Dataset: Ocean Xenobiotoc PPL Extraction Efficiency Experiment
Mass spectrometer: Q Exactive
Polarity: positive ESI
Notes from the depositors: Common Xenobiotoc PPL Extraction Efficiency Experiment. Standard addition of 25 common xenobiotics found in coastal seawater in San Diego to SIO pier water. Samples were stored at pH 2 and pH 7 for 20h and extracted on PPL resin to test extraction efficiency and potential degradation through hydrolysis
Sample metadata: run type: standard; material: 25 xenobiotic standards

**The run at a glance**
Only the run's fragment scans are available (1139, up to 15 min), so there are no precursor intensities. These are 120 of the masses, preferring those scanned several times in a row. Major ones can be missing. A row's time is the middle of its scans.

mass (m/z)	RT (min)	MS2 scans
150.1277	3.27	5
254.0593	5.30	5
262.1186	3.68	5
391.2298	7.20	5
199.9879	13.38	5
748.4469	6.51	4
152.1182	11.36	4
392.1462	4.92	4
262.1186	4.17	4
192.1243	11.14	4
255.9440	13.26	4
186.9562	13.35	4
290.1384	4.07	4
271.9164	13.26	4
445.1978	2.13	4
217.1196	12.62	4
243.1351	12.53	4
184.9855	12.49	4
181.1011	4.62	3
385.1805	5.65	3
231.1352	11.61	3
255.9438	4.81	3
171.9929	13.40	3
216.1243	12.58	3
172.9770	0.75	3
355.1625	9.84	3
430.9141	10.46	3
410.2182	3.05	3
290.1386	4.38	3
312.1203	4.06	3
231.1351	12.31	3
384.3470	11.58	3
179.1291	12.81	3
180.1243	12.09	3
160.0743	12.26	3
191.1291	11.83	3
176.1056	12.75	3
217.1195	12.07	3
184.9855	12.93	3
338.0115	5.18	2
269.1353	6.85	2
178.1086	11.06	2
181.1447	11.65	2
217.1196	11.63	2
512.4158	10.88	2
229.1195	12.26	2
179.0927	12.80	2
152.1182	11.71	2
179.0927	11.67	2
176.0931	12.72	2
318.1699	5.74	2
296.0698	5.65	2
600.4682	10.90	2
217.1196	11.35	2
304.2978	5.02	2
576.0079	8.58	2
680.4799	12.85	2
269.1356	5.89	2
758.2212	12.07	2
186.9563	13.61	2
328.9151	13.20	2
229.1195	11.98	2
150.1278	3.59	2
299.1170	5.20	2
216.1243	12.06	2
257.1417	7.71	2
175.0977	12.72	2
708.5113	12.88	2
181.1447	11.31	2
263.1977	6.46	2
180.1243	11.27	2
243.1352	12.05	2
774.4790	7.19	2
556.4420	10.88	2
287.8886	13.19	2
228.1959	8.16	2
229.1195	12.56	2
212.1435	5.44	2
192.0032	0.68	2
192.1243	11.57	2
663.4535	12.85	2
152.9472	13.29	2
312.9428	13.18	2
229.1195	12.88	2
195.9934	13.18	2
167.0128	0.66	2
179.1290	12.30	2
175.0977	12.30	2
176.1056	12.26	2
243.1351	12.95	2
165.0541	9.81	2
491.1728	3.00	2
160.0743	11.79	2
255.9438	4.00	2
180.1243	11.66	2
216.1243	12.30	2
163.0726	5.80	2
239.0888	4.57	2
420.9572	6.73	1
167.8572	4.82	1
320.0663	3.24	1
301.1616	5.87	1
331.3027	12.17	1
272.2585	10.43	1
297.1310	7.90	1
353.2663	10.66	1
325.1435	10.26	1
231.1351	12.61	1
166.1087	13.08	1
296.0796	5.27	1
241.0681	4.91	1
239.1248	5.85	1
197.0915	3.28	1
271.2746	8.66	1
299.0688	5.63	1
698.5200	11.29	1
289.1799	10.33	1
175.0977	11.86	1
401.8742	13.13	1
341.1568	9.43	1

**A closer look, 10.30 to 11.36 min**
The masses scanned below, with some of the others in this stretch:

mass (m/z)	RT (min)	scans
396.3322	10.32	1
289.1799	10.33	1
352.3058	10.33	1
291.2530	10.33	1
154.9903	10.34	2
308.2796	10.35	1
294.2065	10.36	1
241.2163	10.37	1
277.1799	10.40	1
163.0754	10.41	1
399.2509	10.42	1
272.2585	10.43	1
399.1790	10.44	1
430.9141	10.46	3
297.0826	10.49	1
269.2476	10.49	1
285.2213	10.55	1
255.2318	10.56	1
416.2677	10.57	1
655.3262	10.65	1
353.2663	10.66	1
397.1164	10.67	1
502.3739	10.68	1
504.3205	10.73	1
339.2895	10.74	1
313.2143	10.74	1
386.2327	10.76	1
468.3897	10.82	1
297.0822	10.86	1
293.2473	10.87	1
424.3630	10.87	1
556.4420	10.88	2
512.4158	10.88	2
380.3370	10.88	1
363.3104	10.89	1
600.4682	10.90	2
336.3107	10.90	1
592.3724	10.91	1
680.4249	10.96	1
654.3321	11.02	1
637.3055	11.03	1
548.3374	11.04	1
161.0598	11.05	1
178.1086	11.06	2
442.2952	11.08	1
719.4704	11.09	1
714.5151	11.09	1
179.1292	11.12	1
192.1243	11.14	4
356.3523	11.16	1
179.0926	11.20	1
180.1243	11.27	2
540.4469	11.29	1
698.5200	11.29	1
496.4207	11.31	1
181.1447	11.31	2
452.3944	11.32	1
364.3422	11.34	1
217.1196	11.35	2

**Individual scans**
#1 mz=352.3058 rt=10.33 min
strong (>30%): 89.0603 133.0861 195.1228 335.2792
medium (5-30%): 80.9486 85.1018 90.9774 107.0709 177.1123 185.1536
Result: Ion C18H42NO5+, likely [M+NH4]+ of C18H38O5; structure open. Class: Organooxygen compounds.
Fragment ions:
335.2792 C18H39O5+ (loss of NH3)
195.1228 C8H19O5+
185.1536 C11H21O2+
107.0709 C4H11O3+
85.1018 C6H13+
Structure candidates for C18H38O5 [M+NH4]+, most likely first:
2-[2-[2-(2-decoxyethoxy)ethoxy]ethoxy]ethanol, CCCCCCCCCCOCCOCCOCCOCCO: 37%
2-[2-[2-[2-(8-methylnonoxy)ethoxy]ethoxy]ethoxy]ethanol, CC(C)CCCCCCCOCCOCCOCCOCCO: 5%
other: 58%

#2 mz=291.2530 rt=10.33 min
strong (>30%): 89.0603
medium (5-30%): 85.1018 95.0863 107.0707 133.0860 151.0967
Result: The ion is C16H35O4+. Class: Organooxygen compounds.
Fragment ions:
151.0967 C6H15O4+
107.0707 C4H11O3+
95.0863 C7H11+
85.1018 C6H13+

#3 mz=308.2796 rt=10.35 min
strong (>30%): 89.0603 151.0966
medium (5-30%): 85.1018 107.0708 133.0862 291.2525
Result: Tentatively 2-[2-(2-decoxyethoxy)ethoxy]ethanol, CCCCCCCCCCOCCOCCOCCO or a related isomer (C16H34O4, [M+NH4]+). Class: Organooxygen compounds.
Fragment ions:
151.0966 C6H15O4+
107.0708 C4H11O3+
85.1018 C6H13+

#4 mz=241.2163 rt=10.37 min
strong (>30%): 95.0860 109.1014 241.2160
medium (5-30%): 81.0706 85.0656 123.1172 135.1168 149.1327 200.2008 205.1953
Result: Ion C15H29O2+, likely [M+H]+ of C15H28O2; structure open.
Fragment ions:
241.2160 C15H29O2+ (precursor)
205.1953 C15H25+ (loss of 2 H2O)
123.1172 C9H15+
109.1014 C8H13+
95.0860 C7H11+
85.0656 C5H9O+
81.0706 C6H9+

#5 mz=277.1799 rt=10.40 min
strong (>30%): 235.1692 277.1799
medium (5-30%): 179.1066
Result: Ion C17H25O3+, likely [M+H]+ of C17H24O3; structure open.
Fragment ions:
277.1799 C17H25O3+ (precursor)
235.1692 C15H23O2+ (loss of C2H2O)
179.1066 C11H15O2+ (loss of C6H10O)
Structure candidates for C17H24O3 [M+H]+, most likely first:
(3,6-ditert-butyl-2-formylphenyl) acetate, CC(=O)Oc1c(C(C)(C)C)ccc(C(C)(C)C)c1C=O: 9%
(2,6-ditert-butyl-4-formylphenyl) acetate, CC(=O)Oc1c(C(C)(C)C)cc(C=O)cc1C(C)(C)C: 4%
CC(=O)OC=C1C=C(C(C)(C)C)C(=O)C(C(C)(C)C)=C1: 3%
other: 84%

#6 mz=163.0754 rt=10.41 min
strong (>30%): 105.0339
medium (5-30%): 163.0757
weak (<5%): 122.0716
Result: The ion is C10H11O2+.
Fragment ions:
163.0757 C10H11O2+ (precursor)
105.0339 C7H5O+ (loss of C3H6O)
Structure candidates for C10H10O2 [M+H]+, most likely first:
Benzoylacetone, CC(=O)CC(=O)c1ccccc1: 48%
Allyl benzoate, C=CCOC(=O)c1ccccc1: 10%
other: 42%

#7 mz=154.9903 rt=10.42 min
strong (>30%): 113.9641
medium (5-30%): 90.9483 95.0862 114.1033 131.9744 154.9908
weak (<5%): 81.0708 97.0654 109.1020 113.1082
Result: Probably not a sample metabolite as such: iron adduct ion, FeC4H7N2O+.

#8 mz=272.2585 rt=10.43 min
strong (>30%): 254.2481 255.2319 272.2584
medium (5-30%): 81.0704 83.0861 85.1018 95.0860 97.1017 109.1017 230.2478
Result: Tentative: Myristoyl Ethanolamide (C16H33NO2, [M+H]+), CCCCCCCCCCCCCC(=O)NCCO, or a close isomer. Shorthand NAE 14:0. Branching and double-bond position are not determined by this spectrum. Class: Organonitrogen compounds.
Fragment ions:
272.2584 C16H34NO2+ (precursor)
255.2319 C16H31O2+ (loss of NH3)
254.2481 C16H32NO+ (loss of H2O)
109.1017 C8H13+
97.1017 C7H13+
95.0860 C7H11+
85.1018 C6H13+
83.0861 C6H11+
81.0704 C6H9+

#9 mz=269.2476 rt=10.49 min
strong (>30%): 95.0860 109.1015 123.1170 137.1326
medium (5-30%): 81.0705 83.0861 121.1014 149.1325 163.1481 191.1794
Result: Ion C17H33O2+, likely [M+H]+ of C17H32O2; structure open.
Fragment ions:
191.1794 C14H23+
137.1326 C10H17+
123.1170 C9H15+
121.1014 C9H13+
109.1015 C8H13+
95.0860 C7H11+
83.0861 C6H11+
81.0705 C6H9+

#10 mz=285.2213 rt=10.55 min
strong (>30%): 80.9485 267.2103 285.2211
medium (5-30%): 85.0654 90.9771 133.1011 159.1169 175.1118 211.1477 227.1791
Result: The ion is C20H29O+.
Fragment ions:
285.2211 C20H29O+ (precursor)
227.1791 C17H23+ (loss of C3H6O)
211.1477 C16H19+ (loss of C4H10O)
175.1118 C12H15O+
159.1169 C12H15+
133.1011 C10H13+
85.0654 C5H9O+

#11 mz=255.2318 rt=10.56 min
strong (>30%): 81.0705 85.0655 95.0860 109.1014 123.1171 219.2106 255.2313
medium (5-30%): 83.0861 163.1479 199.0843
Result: The ion is C16H31O2+.
Fragment ions:
255.2313 C16H31O2+ (precursor)
219.2106 C16H27+ (loss of 2 H2O)
123.1171 C9H15+
109.1014 C8H13+
95.0860 C7H11+
85.0655 C5H9O+
83.0861 C6H11+
81.0705 C6H9+

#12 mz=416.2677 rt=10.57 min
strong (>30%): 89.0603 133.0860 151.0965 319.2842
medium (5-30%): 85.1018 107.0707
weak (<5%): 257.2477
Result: Likely 2-[2-(2-dodecoxyethoxy)ethoxy]ethyl hydrogen sulfate, CCCCCCCCCCCCOCCOCCOCCOS(=O)(=O)O or a close isomer (C18H38O7S, [M+NH4]+). Class: Organic sulfuric acids and derivatives.
Fragment ions:
319.2842 C18H39O4+ (loss of H3NO3S)
257.2477 C16H33O2+
151.0965 C6H15O4+
133.0860 C6H13O3+
107.0707 C4H11O3+
89.0603 C4H9O2+
85.1018 C6H13+

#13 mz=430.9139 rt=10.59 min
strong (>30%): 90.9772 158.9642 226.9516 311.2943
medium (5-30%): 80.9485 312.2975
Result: Reads as salt cluster ion.

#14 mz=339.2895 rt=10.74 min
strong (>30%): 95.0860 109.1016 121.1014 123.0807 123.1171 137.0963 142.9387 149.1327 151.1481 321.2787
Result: The ion is C21H39O3+.
Fragment ions:
321.2787 C21H37O2+ (loss of H2O)
151.1481 C11H19+
149.1327 C11H17+
137.0963 C9H13O+
123.1171 C9H15+
123.0807 C8H11O+
121.1014 C9H13+
109.1016 C8H13+
95.0860 C7H11+

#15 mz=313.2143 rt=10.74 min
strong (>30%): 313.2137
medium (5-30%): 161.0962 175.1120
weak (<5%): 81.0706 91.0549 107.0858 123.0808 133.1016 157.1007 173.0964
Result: The ion is C19H30NaO2+. This ion alone may not settle the call.
Fragment ions:
313.2137 C19H30NaO2+ (precursor)
175.1120 C12H15O+
173.0964 C12H13O+
161.0962 C11H13O+
157.1007 C12H13+
133.1016 C10H13+
123.0808 C8H11O+
107.0858 C8H11+
91.0549 C7H7+
81.0706 C6H9+

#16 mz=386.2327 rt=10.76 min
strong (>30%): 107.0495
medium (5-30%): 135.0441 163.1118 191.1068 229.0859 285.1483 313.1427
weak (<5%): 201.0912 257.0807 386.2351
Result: The ion is C23H32NO4+. Class: Benzene and substituted derivatives.
Fragment ions:
386.2351 C23H32NO4+ (precursor)
285.1483 C18H21O3+
229.0859 C14H13O3+
191.1068 C12H15O2+
163.1118 C11H15O+
135.0441 C8H7O2+
107.0495 C7H7O+

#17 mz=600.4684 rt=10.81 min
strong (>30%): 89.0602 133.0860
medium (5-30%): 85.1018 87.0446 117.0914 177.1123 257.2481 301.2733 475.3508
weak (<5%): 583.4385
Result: Ion C30H66NO10+, likely [M+NH4]+ of C30H62O10; structure open. Class: Organooxygen compounds.
Fragment ions:
301.2733 C18H37O3+
257.2481 C16H33O2+
177.1123 C8H17O4+
133.0860 C6H13O3+
117.0914 C6H13O2+
89.0602 C4H9O2+
87.0446 C4H7O2+
85.1018 C6H13+
Structure candidates for C30H62O10 [M+NH4]+, most likely first:
CCCCCCCCCCOCC(C)OCC(C)OCCOCCOCCOCCOCCOCCOCCO: 51%
Polidocanol, CCCCCCCCCCCCOCCOCCOCCOCCOCCOCCOCCOCCOCCO: 3%
other: 46%

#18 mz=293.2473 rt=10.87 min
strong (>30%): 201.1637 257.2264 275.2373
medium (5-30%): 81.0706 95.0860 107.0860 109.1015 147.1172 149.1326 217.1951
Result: Ion C19H33O2+, likely [M+H]+ of C19H32O2; structure open.
Fragment ions:
275.2373 C19H31O+ (loss of H2O)
257.2264 C19H29+ (loss of 2 H2O)
217.1951 C16H25+ (loss of C3H8O2)
149.1326 C11H17+
147.1172 C11H15+
109.1015 C8H13+
107.0860 C8H11+
95.0860 C7H11+
81.0706 C6H9+

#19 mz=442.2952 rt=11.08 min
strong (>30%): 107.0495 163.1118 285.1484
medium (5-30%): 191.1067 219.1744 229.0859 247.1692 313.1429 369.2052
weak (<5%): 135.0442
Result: Ion C27H40NO4+, likely [M+NH4]+ of C27H36O4; structure open. Class: Benzene and substituted derivatives.
Fragment ions:
285.1484 C18H21O3+
247.1692 C16H23O2+
229.0859 C14H13O3+
219.1744 C15H23O+
191.1067 C12H15O2+
163.1118 C11H15O+
135.0442 C8H7O2+
107.0495 C7H7O+

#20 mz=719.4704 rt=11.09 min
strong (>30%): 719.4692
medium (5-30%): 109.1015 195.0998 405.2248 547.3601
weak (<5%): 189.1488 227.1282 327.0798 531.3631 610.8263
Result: Best ion formula, uncertain: C39H68NaO10+.
Fragment ions:
719.4692 C39H68NaO10+ (precursor)
547.3601 C30H52NaO7+
405.2248 C21H34NaO6+
227.1282 C12H19O4+
195.0998 C9H16NaO3+
189.1488 C10H21O3+
109.1015 C8H13+

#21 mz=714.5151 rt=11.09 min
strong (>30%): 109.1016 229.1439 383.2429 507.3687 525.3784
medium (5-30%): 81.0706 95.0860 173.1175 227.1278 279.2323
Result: Best ion formula, uncertain: C39H72NO10+.
Fragment ions:
525.3784 C30H53O7+
507.3687 C30H51O6+
383.2429 C21H35O6+
279.2323 C18H31O2+
229.1439 C12H21O4+
227.1278 C12H19O4+
173.1175 C9H17O3+
109.1016 C8H13+
95.0860 C7H11+
81.0706 C6H9+

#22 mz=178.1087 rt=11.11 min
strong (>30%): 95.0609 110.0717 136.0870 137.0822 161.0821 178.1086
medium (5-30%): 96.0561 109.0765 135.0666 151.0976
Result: The ion is C8H12N5+.
Fragment ions:
178.1086 C8H12N5+ (precursor)
161.0821 C8H9N4+ (loss of NH3)
151.0976 C7H11N4+ (loss of HCN)
137.0822 C6H9N4+ (loss of C2H3N)
136.0870 C7H10N3+ (loss of CH2N2)
135.0666 C6H7N4+ (loss of C2H5N)
110.0717 C5H8N3+ (loss of C3H4N2)
109.0765 C6H9N2+ (loss of C2H3N3)
96.0561 C4H6N3+ (loss of C4H6N2)
95.0609 C5H7N2+ (loss of C3H5N3)

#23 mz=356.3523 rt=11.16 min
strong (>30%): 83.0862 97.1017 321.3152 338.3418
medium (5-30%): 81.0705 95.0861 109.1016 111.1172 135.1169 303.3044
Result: The ion is C22H46NO2+. Class: Fatty Acyls.
Fragment ions:
338.3418 C22H44NO+ (loss of H2O)
321.3152 C22H41O+ (loss of H2O + NH3)
303.3044 C22H39+ (loss of 2 H2O + NH3)
135.1169 C10H15+
111.1172 C8H15+
109.1016 C8H13+
97.1017 C7H13+
95.0861 C7H11+
83.0862 C6H11+
81.0705 C6H9+

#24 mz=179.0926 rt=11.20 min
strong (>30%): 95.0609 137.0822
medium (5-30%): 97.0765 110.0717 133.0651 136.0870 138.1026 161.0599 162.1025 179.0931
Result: Ion C8H11N4O+, likely [M+H]+ of C8H10N4O; structure open.
Fragment ions:
179.0931 C8H11N4O+ (precursor)
137.0822 C6H9N4+ (loss of C2H2O)
136.0870 C7H10N3+ (loss of HNCO)
110.0717 C5H8N3+ (loss of C3H3NO)
97.0765 C5H9N2+ (loss of C3H2N2O)
95.0609 C5H7N2+ (loss of C3H4N2O)

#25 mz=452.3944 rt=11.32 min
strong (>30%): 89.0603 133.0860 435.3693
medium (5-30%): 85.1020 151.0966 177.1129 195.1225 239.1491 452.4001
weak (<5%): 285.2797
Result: Ion C24H54NO6+, likely [M+NH4]+ of C24H50O6; structure open. Class: Organooxygen compounds.
Fragment ions:
452.4001 C24H54NO6+ (precursor)
435.3693 C24H51O6+ (loss of NH3)
239.1491 C10H23O6+
195.1225 C8H19O5+
151.0966 C6H15O4+
85.1020 C6H13+
Structure candidates for C24H50O6 [M+NH4]+, most likely first:
CCCCCCCCCCCCCCOCCOCCOCCOCCOCCO: 54%
other: 46%

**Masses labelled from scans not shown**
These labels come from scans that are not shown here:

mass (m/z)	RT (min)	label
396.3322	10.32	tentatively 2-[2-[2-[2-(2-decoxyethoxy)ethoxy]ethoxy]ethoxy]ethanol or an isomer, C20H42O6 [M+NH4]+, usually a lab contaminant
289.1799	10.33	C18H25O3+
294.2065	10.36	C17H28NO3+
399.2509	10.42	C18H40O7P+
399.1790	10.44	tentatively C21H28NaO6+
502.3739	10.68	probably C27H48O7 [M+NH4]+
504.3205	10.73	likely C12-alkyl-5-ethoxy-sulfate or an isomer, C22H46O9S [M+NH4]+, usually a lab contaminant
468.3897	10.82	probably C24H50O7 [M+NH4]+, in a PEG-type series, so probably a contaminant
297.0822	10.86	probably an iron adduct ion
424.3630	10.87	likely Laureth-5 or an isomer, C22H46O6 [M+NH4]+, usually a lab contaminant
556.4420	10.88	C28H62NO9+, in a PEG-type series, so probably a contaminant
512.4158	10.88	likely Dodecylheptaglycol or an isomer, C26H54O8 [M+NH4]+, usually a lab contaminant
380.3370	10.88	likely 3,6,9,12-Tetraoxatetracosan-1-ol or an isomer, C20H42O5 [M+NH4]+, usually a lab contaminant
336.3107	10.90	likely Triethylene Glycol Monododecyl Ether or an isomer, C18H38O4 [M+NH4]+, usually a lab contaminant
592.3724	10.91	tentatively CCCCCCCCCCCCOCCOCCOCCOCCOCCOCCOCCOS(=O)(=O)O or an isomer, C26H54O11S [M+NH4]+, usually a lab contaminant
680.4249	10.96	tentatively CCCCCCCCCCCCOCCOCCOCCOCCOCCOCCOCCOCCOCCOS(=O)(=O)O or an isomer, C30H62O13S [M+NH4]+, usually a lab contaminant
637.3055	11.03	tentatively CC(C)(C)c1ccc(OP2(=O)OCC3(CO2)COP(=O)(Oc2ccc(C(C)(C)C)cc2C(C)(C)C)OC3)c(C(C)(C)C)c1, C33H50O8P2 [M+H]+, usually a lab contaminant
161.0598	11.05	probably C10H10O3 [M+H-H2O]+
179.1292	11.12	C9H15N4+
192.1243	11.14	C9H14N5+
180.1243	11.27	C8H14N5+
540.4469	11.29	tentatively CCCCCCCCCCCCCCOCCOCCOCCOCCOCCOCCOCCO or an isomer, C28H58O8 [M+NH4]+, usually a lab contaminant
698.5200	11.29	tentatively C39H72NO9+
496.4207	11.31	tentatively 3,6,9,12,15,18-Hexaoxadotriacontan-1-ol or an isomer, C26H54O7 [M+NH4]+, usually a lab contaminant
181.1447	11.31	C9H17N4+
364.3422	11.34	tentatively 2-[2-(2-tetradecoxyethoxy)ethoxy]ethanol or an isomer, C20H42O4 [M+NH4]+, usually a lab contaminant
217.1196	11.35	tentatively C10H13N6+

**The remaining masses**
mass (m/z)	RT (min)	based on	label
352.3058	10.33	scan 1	probably C18H38O5 [M+NH4]+
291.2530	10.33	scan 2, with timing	probably [M+H]+ of the molecule that gives 308.2796 (tentatively 2-[2-(2-decoxyethoxy)ethoxy]ethanol or an isomer), usually a lab contaminant
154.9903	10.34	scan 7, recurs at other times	probably an iron adduct ion (perhaps background, or a peak's tail)
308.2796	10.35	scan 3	tentatively 2-[2-(2-decoxyethoxy)ethoxy]ethanol or an isomer, C16H34O4 [M+NH4]+, usually a lab contaminant
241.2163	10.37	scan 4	probably C15H28O2 [M+H]+
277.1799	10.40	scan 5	probably C17H24O3 [M+H]+
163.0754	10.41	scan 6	C10H11O2+
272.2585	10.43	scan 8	tentatively Myristoyl Ethanolamide or an isomer, C16H33NO2 [M+H]+
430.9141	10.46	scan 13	probably a salt cluster ion
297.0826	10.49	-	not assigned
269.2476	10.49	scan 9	probably C17H32O2 [M+H]+
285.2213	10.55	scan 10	C20H29O+
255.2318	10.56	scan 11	C16H31O2+
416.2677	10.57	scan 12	likely 2-[2-(2-dodecoxyethoxy)ethoxy]ethyl hydrogen sulfate or an isomer, C18H38O7S [M+NH4]+, usually a lab contaminant
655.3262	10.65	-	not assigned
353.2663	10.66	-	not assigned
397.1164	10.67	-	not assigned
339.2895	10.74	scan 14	C21H39O3+
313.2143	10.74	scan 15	probably C19H30NaO2+
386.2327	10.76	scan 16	C23H32NO4+
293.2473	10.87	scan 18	probably C19H32O2 [M+H]+
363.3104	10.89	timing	probably [M+H]+ of the molecule that gives 380.3370 (likely 3,6,9,12-Tetraoxatetracosan-1-ol or an isomer), usually a lab contaminant
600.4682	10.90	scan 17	probably C30H62O10 [M+NH4]+, in a PEG-type series, so probably a contaminant
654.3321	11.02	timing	probably [M+NH4]+ of the molecule that gives 637.3055 (C33H50O8P2), usually a lab contaminant
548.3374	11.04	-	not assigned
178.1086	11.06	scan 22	C8H12N5+
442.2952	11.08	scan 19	probably C27H36O4 [M+NH4]+
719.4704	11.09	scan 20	tentatively C39H68NaO10+
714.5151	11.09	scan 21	tentatively C39H72NO10+
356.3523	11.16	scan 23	C22H46NO2+
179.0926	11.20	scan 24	probably C8H10N4O [M+H]+
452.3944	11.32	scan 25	probably C24H50O6 [M+NH4]+

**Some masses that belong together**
- At 10.35 min, 2 masses probably come from one molecule, tentatively 2-[2-(2-decoxyethoxy)ethoxy]ethanol or an isomer (C16H34O4), usually a lab contaminant: 308.2796 [M+NH4]+ and 291.2530 [M+H]+.
- At 10.88 min, 2 masses probably come from one molecule, likely 3,6,9,12-Tetraoxatetracosan-1-ol or an isomer (C20H42O5), usually a lab contaminant: 380.3370 [M+NH4]+ and 363.3104 [M+H]+.
- At 11.03 min, 2 masses probably come from one molecule, tentatively CC(C)(C)c1ccc(OP2(=O)OCC3(CO2)COP(=O)(Oc2ccc(C(C)(C)C)cc2C(C)(C)C)OC3)c(C(C)(C)C)c1 (C33H50O8P2), usually a lab contaminant: 637.3055 [M+H]+ and 654.3321 [M+NH4]+.